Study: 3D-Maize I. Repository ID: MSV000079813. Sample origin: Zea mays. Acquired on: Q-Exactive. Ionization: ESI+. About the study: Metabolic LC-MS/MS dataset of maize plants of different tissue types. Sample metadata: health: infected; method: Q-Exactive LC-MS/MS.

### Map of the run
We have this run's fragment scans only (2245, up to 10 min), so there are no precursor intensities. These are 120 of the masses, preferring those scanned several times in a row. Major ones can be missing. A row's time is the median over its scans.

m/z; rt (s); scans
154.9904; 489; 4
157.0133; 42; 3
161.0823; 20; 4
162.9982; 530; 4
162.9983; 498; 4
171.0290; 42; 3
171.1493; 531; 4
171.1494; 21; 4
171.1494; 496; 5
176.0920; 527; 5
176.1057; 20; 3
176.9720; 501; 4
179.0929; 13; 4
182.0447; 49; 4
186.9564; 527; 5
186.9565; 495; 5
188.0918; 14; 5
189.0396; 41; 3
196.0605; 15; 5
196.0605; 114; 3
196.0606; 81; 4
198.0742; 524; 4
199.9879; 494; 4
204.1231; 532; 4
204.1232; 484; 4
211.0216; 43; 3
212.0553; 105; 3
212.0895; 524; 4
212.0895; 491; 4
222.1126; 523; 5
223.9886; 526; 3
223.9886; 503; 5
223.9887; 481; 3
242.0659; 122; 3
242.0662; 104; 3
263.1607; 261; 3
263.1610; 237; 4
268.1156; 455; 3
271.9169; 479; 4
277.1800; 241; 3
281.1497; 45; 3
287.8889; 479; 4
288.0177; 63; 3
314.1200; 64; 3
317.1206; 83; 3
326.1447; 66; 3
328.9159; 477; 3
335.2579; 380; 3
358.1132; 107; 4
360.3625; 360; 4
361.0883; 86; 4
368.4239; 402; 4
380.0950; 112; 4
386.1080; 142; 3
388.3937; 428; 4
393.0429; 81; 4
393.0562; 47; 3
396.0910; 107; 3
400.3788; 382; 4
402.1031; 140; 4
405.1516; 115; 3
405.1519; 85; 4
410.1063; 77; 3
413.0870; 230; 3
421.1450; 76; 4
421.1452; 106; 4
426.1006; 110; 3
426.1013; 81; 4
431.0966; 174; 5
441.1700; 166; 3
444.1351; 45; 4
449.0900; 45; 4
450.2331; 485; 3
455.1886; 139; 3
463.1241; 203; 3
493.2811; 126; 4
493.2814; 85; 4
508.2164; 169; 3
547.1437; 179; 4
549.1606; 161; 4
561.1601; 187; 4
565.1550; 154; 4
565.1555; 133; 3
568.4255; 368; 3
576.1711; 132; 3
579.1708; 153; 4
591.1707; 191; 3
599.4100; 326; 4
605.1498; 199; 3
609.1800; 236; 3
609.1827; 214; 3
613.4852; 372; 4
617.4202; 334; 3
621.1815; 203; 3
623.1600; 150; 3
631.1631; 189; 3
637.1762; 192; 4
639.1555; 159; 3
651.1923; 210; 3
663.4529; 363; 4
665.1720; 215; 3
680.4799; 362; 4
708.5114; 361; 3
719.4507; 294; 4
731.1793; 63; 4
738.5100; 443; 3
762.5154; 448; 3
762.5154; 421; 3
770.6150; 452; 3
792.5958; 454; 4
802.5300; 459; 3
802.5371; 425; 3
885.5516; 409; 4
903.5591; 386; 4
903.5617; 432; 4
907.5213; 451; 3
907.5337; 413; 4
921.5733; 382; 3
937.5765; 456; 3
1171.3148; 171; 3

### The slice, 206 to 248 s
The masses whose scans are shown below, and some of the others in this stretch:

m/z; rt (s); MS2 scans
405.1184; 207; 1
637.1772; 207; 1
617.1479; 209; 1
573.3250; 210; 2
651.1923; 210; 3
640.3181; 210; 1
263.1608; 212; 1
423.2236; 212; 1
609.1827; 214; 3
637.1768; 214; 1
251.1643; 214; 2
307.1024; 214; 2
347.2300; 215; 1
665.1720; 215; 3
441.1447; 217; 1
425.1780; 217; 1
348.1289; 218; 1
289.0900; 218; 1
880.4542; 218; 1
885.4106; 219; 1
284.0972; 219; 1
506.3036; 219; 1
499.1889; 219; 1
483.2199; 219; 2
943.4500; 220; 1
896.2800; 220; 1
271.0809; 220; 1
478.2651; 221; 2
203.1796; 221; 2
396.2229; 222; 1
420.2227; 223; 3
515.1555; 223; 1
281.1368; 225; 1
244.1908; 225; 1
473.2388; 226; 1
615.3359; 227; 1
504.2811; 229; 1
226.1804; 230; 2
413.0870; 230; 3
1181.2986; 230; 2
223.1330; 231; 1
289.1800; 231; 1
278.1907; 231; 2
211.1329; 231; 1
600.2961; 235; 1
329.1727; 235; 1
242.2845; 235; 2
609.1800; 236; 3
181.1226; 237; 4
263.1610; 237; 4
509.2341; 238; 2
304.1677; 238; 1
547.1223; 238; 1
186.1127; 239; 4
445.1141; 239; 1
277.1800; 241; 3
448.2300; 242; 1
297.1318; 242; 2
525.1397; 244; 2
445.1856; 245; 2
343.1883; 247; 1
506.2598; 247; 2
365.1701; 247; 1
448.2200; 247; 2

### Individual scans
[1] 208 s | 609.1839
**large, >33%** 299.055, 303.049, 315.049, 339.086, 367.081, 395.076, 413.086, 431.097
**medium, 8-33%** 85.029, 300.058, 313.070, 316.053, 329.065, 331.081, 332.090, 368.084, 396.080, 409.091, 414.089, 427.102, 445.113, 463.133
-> The ion is C28H33O15+. (p = 0.99). Likely class: Flavonoids.
Fragment ions: 85.029: C4H5O2+; 299.055: C16H11O6+; 303.049: C15H11O7+; 313.070: C17H13O6+; 315.049: C16H11O7+; 329.065: C17H13O7+; 331.081: C17H15O7+; 332.090: C17H16O7+•; 339.086: C19H15O6+; 367.081: C20H15O7+; 413.086: C21H17O9+; 427.102: C22H19O9+; 431.097: C21H19O10+; 445.113: C22H21O10+

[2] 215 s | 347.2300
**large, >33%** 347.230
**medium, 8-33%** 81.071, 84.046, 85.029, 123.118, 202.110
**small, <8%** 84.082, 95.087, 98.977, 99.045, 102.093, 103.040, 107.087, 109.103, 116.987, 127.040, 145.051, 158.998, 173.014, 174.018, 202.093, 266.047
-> Fragments with one fitting formula: 145.051 C7H5N4+, 85.029 C4H5O2+. Formula: undetermined. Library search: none.

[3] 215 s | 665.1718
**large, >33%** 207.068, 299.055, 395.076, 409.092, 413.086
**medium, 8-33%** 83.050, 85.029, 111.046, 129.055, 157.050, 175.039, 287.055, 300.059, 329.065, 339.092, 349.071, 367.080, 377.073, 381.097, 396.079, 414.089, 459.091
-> C30H33O17+; most likely C30H32O17 as [M+H]+. No structure assigned. (p = 0.93).
Fragment ions: 83.050: C5H7O+; 85.029: C4H5O2+; 129.055: C6H9O3+; 157.050: C7H9O4+; 175.039: C10H7O3+; 287.055: C15H11O6+; 299.055: C16H11O6+; 329.065: C17H13O7+; 339.092: C12H19O11+; 349.071: C20H13O6+; 367.080: C20H15O7+; 377.073: C14H17O12+; 381.097: C21H17O7+; 395.076: C21H15O8+; 409.092: C22H17O8+; 413.086: C21H17O9+; 459.091: C22H19O11+

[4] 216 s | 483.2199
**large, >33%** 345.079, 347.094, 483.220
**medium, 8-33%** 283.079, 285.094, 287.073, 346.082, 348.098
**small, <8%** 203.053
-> C22H36NaO10+; most likely C22H36O10 as [M+Na]+. No structure assigned. (p = 0.99).
Fragment ions: 283.079: C11H16NaO7+; 285.094: C11H18NaO7+; 287.073: C10H16NaO8+; 345.079: C12H18NaO10+; 347.094: C12H20NaO10+; 483.220: C22H36NaO10+ precursor

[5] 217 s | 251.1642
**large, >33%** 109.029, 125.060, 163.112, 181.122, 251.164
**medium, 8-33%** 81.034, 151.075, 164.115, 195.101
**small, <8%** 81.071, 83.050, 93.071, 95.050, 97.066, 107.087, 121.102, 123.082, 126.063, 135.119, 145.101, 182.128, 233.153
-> The ion is C15H23O3+. (p = 1.00).
Fragment ions: 81.034: C5H5O+; 81.071: C6H9+; 83.050: C5H7O+; 95.050: C6H7O+; 109.029: C6H5O2+; 121.102: C9H13+; 125.060: C7H9O2+; 145.101: C11H13+; 151.075: C9H11O2+; 163.112: C11H15O+ (C4H8O2 lost); 181.122: C11H17O2+ (C4H6O lost); 195.101: C11H15O3+ (C4H8 lost); 233.153: C15H21O2+ (H2O lost); 251.164: C15H23O3+ precursor

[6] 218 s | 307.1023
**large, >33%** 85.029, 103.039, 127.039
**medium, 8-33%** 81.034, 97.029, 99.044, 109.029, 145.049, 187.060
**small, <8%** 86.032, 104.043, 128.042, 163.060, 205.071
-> The ion is C12H19O9+. (p = 1.00).
Fragment ions: 81.034: C5H5O+; 85.029: C4H5O2+; 97.029: C5H5O2+; 99.044: C5H7O2+; 103.039: C4H7O3+; 109.029: C6H5O2+; 127.039: C6H7O3+; 145.049: C6H9O4+; 163.060: C6H11O5+; 187.060: C8H11O5+; 205.071: C8H13O6+

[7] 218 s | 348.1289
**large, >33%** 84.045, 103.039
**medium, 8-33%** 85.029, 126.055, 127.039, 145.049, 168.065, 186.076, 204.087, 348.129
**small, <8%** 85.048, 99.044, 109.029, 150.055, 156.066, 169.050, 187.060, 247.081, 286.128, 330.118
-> The ion is C14H22NO9+. (p = 0.98).
Fragment ions: 84.045: C4H6NO+; 85.029: C4H5O2+; 99.044: C5H7O2+; 103.039: C4H7O3+; 109.029: C6H5O2+; 126.055: C6H8NO2+; 127.039: C6H7O3+; 145.049: C6H9O4+; 168.065: C8H10NO3+; 169.050: C8H9O4+; 186.076: C8H12NO4+; 204.087: C8H14NO5+; 286.128: C13H20NO6+ (CH2O3 lost); 348.129: C14H22NO9+ precursor

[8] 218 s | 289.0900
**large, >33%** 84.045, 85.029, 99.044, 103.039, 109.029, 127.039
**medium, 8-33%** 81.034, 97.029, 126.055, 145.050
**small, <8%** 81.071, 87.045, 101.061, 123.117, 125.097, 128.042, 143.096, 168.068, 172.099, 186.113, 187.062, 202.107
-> The ion is C12H17O8+. (p = 1.00).
Fragment ions: 81.034: C5H5O+; 81.071: C6H9+; 85.029: C4H5O2+; 97.029: C5H5O2+; 99.044: C5H7O2+; 103.039: C4H7O3+; 109.029: C6H5O2+; 123.117: C9H15+; 127.039: C6H7O3+; 145.050: C6H9O4+

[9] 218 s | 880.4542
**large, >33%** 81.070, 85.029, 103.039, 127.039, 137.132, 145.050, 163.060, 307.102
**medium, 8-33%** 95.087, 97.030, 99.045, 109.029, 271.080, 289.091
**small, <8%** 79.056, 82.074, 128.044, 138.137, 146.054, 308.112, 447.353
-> [M+NH4]+ of C41H66O19; a weak lead is Nicotianoside Ib, C=CC(C)(CCC=C(C)CCC=C(C)CCC=C(C)COC1OC(CO)C(O)C(O)C1O)OC1OC(COC(=O)CC(=O)O)C(OC2OC(C)C(O)C(O)C2O)C(O)C1O or something close to it. (p = 0.59).
Fragment ions: 81.070: C6H9+; 85.029: C4H5O2+; 103.039: C4H7O3+; 109.029: C6H5O2+; 127.039: C6H7O3+; 137.132: C10H17+; 145.050: C6H9O4+; 163.060: C6H11O5+; 271.080: C12H15O7+; 289.091: C12H17O8+; 307.102: C12H19O9+

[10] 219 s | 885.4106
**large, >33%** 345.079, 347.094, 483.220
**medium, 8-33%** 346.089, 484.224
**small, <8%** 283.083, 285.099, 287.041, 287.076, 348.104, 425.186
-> Elutes with scan 9, and together they fit one molecule, C41H66O19, as [M+NH4]+ there and [M+Na]+ here. [M+Na]+ of C41H66O19; a weak lead is Nicotianoside Ib, C=CC(C)(CCC=C(C)CCC=C(C)CCC=C(C)COC1OC(CO)C(O)C(O)C1O)OC1OC(COC(=O)CC(=O)O)C(OC2OC(C)C(O)C(O)C2O)C(O)C1O or something close to it. Another ion of the same compound would help confirm this. (p = 0.55).
Fragment ions: 287.041: C11H11O9+; 287.076: C12H15O8+; 345.079: C12H18NaO10+; 347.094: C12H20NaO10+; 483.220: C22H36NaO10+

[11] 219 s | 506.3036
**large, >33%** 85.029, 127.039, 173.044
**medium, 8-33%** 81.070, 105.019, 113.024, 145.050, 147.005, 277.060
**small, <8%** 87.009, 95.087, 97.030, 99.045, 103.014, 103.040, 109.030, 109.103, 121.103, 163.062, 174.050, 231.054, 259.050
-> Fragments with one fitting formula: 127.039 C6H7O3+, 113.024 C5H5O3+, 105.019 C3H5O4+, 85.029 C4H5O2+, 81.070 C6H9+. Formula: undetermined. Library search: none.

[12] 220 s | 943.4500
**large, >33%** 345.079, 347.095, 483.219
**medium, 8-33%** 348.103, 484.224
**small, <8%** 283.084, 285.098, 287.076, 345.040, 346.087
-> Elutes with scan 4, and the two masses fit one molecule, C22H36O10, as [M+Na]+ there and [2M+Na]+ here. [2M+Na]+ of C22H36O10; a weak lead is C=CC(C)(CCC=C(C)C)OC1OC(COC(=O)CC(C)(O)CC(=O)O)C(O)C(O)C1O or something close to it. Another ion of the same compound would help confirm this. (p = 0.50).
Fragment ions: 285.098: C13H17O7+; 345.079: C12H18NaO10+; 347.095: C12H20NaO10+

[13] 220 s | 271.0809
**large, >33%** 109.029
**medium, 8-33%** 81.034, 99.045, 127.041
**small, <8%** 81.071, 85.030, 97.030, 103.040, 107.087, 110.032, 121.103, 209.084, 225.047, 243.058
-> The ion is C12H15O7+. Another ion of the same compound would help confirm this. (p = 0.95).
Fragment ions: 81.034: C5H5O+; 99.045: C5H7O2+; 109.029: C6H5O2+

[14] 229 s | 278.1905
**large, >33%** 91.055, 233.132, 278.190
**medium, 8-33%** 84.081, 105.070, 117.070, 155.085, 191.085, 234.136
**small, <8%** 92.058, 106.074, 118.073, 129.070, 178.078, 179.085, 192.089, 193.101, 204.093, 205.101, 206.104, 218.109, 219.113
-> [M+H]+ of Amitriptyline (C20H23N); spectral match. CN(C)CCC=C1c2ccccc2CCc2ccccc21 Stereochemistry is not determined.
Fragment ions: 84.081: C5H10N+; 91.055: C7H7+ benzyl/tropylium; 105.070: C8H9+; 117.070: C9H9+; 129.070: C10H9+; 155.085: C12H11+; 179.085: C14H11+ (C6H13N lost); 191.085: C15H11+ (C5H13N lost); 193.101: C15H13+ (C5H11N lost); 205.101: C16H13+ from *C=C1c2ccccc2CCc2ccccc21; 218.109: C17H14+•; 233.132: C18H17+ (C2H7N lost); 278.190: C20H24N+ precursor

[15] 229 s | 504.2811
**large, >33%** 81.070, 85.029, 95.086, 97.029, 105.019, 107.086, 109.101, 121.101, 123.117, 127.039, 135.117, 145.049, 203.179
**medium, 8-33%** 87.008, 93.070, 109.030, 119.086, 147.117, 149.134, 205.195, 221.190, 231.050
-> C24H42NO10+; most likely C24H38O10 as [M+NH4]+. No structure assigned. (p = 0.99).
Fragment ions: 81.070: C6H9+; 85.029: C4H5O2+; 87.008: C3H3O3+; 93.070: C7H9+; 95.086: C7H11+; 97.029: C5H5O2+; 105.019: C3H5O4+; 107.086: C8H11+; 109.101: C8H13+; 119.086: C9H11+; 121.101: C9H13+; 123.117: C9H15+; 127.039: C6H7O3+; 135.117: C10H15+; 145.049: C6H9O4+; 147.117: C11H15+; 203.179: C15H23+; 205.195: C15H25+; 221.190: C15H25O+; 231.050: C9H11O7+

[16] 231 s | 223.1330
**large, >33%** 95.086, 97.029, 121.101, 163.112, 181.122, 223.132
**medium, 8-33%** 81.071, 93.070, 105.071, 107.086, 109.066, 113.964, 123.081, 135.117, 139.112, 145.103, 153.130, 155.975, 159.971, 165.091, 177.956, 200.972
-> The ion is C13H19O3+. (p = 0.99).
Fragment ions: 81.071: C6H9+; 93.070: C7H9+; 95.086: C7H11+; 97.029: C5H5O2+; 107.086: C8H11+; 121.101: C9H13+; 123.081: C8H11O+; 135.117: C10H15+ (C3H4O3 lost); 139.112: C9H15O+ (C4H4O2 lost); 163.112: C11H15O+ (C2H4O2 lost); 165.091: C10H13O2+ (C3H6O lost); 181.122: C11H17O2+ (C2H2O lost); 223.132: C13H19O3+ precursor

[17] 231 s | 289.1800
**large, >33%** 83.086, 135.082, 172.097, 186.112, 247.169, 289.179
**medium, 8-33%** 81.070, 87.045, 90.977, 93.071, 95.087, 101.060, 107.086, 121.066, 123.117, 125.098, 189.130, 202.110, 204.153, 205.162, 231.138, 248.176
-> Mass differences fit C2H2O to 247.169. Fragments with one fitting formula: 123.117 C9H15+, 107.086 C8H11+, 101.060 C5H9O2+, 87.045 C4H7O2+, 83.086 C6H11+, 81.070 C6H9+. Formula: undetermined. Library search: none.

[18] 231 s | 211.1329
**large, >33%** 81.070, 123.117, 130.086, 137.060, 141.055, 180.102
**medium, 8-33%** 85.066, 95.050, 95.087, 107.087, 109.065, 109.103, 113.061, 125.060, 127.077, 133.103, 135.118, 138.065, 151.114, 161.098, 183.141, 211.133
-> C12H19O3+; most likely C12H18O3 as [M+H]+. No structure assigned. (p = 0.96).
Fragment ions: 81.070: C6H9+; 109.065: C7H9O+; 123.117: C9H15+ (C3H4O3 lost); 125.060: C7H9O2+ (C5H10O lost); 137.060: C8H9O2+ (C4H10O lost); 141.055: C7H9O3+ (C5H10 lost); 211.133: C12H19O3+ precursor

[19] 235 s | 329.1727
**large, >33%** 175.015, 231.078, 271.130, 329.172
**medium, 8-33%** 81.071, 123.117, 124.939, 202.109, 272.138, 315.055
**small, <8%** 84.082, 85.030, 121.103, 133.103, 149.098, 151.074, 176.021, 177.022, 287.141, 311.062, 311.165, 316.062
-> Tentative formulas, best first: C13H30O7P+, score 0.69. Top candidate: [M+H]+ of C13H29O7P. If C13H30O7P+: peaks explained: 271.130 C10H24O6P+, 231.078 C10H16O4P+, 175.015 C6H8O4P+, 123.117 C9H15+. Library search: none.

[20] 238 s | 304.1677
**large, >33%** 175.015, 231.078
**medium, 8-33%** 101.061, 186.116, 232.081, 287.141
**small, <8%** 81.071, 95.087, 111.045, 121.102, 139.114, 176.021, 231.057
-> C14H27NO4P+; most likely C14H23O4P as [M+NH4]+. No structure assigned. (p = 0.93).
Fragment ions: 175.015: C6H8O4P+; 231.078: C10H16O4P+ (C4H11N lost); 287.141: C14H24O4P+ (NH3 lost)
Chance of each structure for C14H23O4P [M+NH4]+: dibutyl phenyl phosphate, CCCCOP(=O)(OCCCC)Oc1ccccc1 (10%); (2,4-ditert-butylphenyl) dihydrogen phosphate, CC(C)(C)c1ccc(OP(=O)(O)O)c(C(C)(C)C)c1 (9%); (3,5-ditert-butylphenyl) dihydrogen phosphate, CC(C)(C)c1cc(OP(=O)(O)O)cc(C(C)(C)C)c1 (5%); not listed (76%)

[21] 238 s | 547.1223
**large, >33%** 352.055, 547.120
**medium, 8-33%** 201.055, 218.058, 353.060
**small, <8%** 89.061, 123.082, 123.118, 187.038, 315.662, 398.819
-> C27H24NaO11+; most likely C27H24O11 as [M+Na]+. No structure assigned. This scan alone may not settle the call. (p = 0.89).
Fragment ions: 123.118: C9H15+; 201.055: C12H9O3+; 218.058: C12H10O4+•; 352.055: C17H13NaO7+•; 547.120: C27H24NaO11+ precursor

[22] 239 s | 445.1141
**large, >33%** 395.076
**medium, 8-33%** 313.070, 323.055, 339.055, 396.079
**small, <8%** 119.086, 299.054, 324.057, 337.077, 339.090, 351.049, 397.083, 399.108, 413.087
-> Ion formula probably C22H21O10+. (p = 0.68).
Fragment ions: 119.086: C9H11+; 313.070: C17H13O6+; 323.055: C18H11O6+; 351.049: C19H11O7+; 395.076: C21H15O8+; 413.087: C21H17O9+ (CH4O lost)

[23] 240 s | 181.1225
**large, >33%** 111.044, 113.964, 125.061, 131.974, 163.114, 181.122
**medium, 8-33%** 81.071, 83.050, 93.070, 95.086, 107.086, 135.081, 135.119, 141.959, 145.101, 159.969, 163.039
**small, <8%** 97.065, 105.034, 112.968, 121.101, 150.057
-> The ion is C11H17O2+. This scan alone may not settle the call.

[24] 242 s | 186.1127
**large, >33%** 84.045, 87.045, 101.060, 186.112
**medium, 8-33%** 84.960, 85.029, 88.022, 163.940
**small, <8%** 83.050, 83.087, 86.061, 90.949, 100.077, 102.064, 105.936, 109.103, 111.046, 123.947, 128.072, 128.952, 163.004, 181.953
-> Ion formula probably C9H16NO3+. (p = 0.78).
Fragment ions: 84.045: C4H6NO+; 85.029: C4H5O2+; 87.045: C4H7O2+ (C5H9NO lost); 101.060: C5H9O2+ (C4H7NO lost); 186.112: C9H16NO3+ precursor

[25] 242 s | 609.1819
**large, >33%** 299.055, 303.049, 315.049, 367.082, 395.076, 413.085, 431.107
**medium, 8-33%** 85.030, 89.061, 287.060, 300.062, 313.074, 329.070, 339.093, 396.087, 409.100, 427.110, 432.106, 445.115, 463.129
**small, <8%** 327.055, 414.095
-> The ion is C28H33O15+. (p = 0.99).
Fragment ions: 299.055: C16H11O6+; 303.049: C15H11O7+; 315.049: C16H11O7+; 329.070: C10H17O12+; 339.093: C12H19O11+; 367.082: C20H15O7+; 409.100: C15H21O13+; 427.110: C15H23O14+; 432.106: C21H20O10+•; 445.115: C22H21O10+

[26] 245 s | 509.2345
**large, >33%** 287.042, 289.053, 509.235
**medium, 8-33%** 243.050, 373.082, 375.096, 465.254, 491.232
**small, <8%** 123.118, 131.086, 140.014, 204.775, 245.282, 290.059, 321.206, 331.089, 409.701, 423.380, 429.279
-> The ion is C24H38NaO10+. This scan alone may not settle the call.

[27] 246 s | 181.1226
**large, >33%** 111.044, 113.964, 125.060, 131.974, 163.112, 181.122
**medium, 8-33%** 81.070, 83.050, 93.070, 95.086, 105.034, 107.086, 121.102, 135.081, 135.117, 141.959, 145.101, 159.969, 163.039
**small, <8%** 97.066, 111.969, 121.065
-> C11H17O2+; most likely C11H16O2 as [M+H]+. No structure assigned. (p = 0.76).
Fragment ions: 81.070: C6H9+; 83.050: C5H7O+ (C6H10O lost); 93.070: C7H9+ (C4H8O2 lost); 95.086: C7H11+ (C4H6O2 lost); 107.086: C8H11+ (C3H6O2 lost); 111.044: C6H7O2+ (C5H10 lost); 121.065: C8H9O+ (C3H8O lost); 121.102: C9H13+ (C2H4O2 lost); 125.060: C7H9O2+ (C4H8 lost); 135.081: C9H11O+ (C2H6O lost); 135.117: C10H15+ (CH2O2 lost); 145.101: C11H13+ (2 H2O lost); 163.112: C11H15O+ (H2O lost); 181.122: C11H17O2+ precursor

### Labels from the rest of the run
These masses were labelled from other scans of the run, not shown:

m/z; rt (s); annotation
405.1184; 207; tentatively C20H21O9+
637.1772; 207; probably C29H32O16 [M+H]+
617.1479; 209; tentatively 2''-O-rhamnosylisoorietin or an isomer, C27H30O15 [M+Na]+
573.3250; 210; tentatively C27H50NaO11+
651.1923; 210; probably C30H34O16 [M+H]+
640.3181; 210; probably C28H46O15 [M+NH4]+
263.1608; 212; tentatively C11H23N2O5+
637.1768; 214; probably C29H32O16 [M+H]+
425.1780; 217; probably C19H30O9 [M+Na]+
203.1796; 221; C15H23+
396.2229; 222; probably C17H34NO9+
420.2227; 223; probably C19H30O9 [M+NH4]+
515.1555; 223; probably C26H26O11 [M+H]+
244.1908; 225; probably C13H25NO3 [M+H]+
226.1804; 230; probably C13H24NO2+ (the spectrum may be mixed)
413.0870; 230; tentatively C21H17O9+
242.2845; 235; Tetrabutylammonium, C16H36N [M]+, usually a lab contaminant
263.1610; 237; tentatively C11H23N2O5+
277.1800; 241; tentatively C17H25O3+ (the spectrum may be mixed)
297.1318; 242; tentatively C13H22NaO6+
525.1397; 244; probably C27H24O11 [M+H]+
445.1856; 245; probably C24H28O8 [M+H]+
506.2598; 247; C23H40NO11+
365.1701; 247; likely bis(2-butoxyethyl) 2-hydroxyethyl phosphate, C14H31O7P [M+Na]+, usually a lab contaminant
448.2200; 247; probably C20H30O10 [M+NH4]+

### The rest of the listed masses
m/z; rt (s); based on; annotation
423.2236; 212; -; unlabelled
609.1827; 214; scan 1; C28H33O15+
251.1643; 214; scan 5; C15H23O3+
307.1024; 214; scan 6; C12H19O9+
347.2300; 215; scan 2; unlabelled
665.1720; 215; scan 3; probably C30H32O17 [M+H]+
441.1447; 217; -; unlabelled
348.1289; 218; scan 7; C14H22NO9+
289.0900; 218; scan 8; C12H17O8+
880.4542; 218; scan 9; tentatively Nicotianoside Ib or an isomer, C41H66O19 [M+NH4]+
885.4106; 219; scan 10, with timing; probably [M+Na]+ of the molecule that gives 880.4542 (tentatively Nicotianoside Ib or an isomer)
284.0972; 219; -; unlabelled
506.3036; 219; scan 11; unlabelled
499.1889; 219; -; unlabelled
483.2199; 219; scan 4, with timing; probably [M+Na]+ of the molecule that gives 943.4500 (C22H36O10)
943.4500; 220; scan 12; tentatively C=CC(C)(CCC=C(C)C)OC1OC(COC(=O)CC(C)(O)CC(=O)O)C(O)C(O)C1O or an isomer, C22H36O10 [2M+Na]+
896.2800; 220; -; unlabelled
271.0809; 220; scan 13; probably C12H15O7+
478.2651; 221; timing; probably [M+NH4]+ of the molecule that gives 943.4500 (C22H36O10)
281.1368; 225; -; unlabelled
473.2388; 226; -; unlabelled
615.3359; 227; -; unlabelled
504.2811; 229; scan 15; probably C24H38O10 [M+NH4]+
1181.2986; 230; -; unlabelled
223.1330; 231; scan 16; C13H19O3+
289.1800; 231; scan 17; unlabelled
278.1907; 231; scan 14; putatively Amitriptyline, C20H23N [M+H]+
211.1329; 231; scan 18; probably C12H18O3 [M+H]+
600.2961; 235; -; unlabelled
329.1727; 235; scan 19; unlabelled
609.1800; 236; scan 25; C28H33O15+
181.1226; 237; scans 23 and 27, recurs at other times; probably C11H16O2 [M+H]+ (perhaps background, or a peak's tail)
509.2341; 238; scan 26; probably C24H38NaO10+
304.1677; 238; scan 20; probably C14H23O4P [M+NH4]+
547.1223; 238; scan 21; probably C27H24O11 [M+Na]+
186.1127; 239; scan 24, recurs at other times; tentatively C9H16NO3+ (perhaps background, or a peak's tail)
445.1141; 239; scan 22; tentatively C22H21O10+
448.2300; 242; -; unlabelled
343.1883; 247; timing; probably [M+H]+ of the molecule that gives 365.1701 (likely bis(2-butoxyethyl) 2-hydroxyethyl phosphate), usually a lab contaminant

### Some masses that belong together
- At 218 s, 2 masses probably come from one molecule, tentatively Nicotianoside Ib or an isomer (C41H66O19): 880.4542 [M+NH4]+ and 885.4106 [M+Na]+.
- At 220 s, 3 masses probably come from one molecule, tentatively C=CC(C)(CCC=C(C)C)OC1OC(COC(=O)CC(C)(O)CC(=O)O)C(O)C(O)C1O or an isomer (C22H36O10): 943.4500 [2M+Na]+, 483.2199 [M+Na]+ and 478.2651 [M+NH4]+.
- At 247 s, 2 masses probably come from one molecule, likely bis(2-butoxyethyl) 2-hydroxyethyl phosphate (C14H31O7P), usually a lab contaminant: 365.1701 [M+Na]+ and 343.1883 [M+H]+.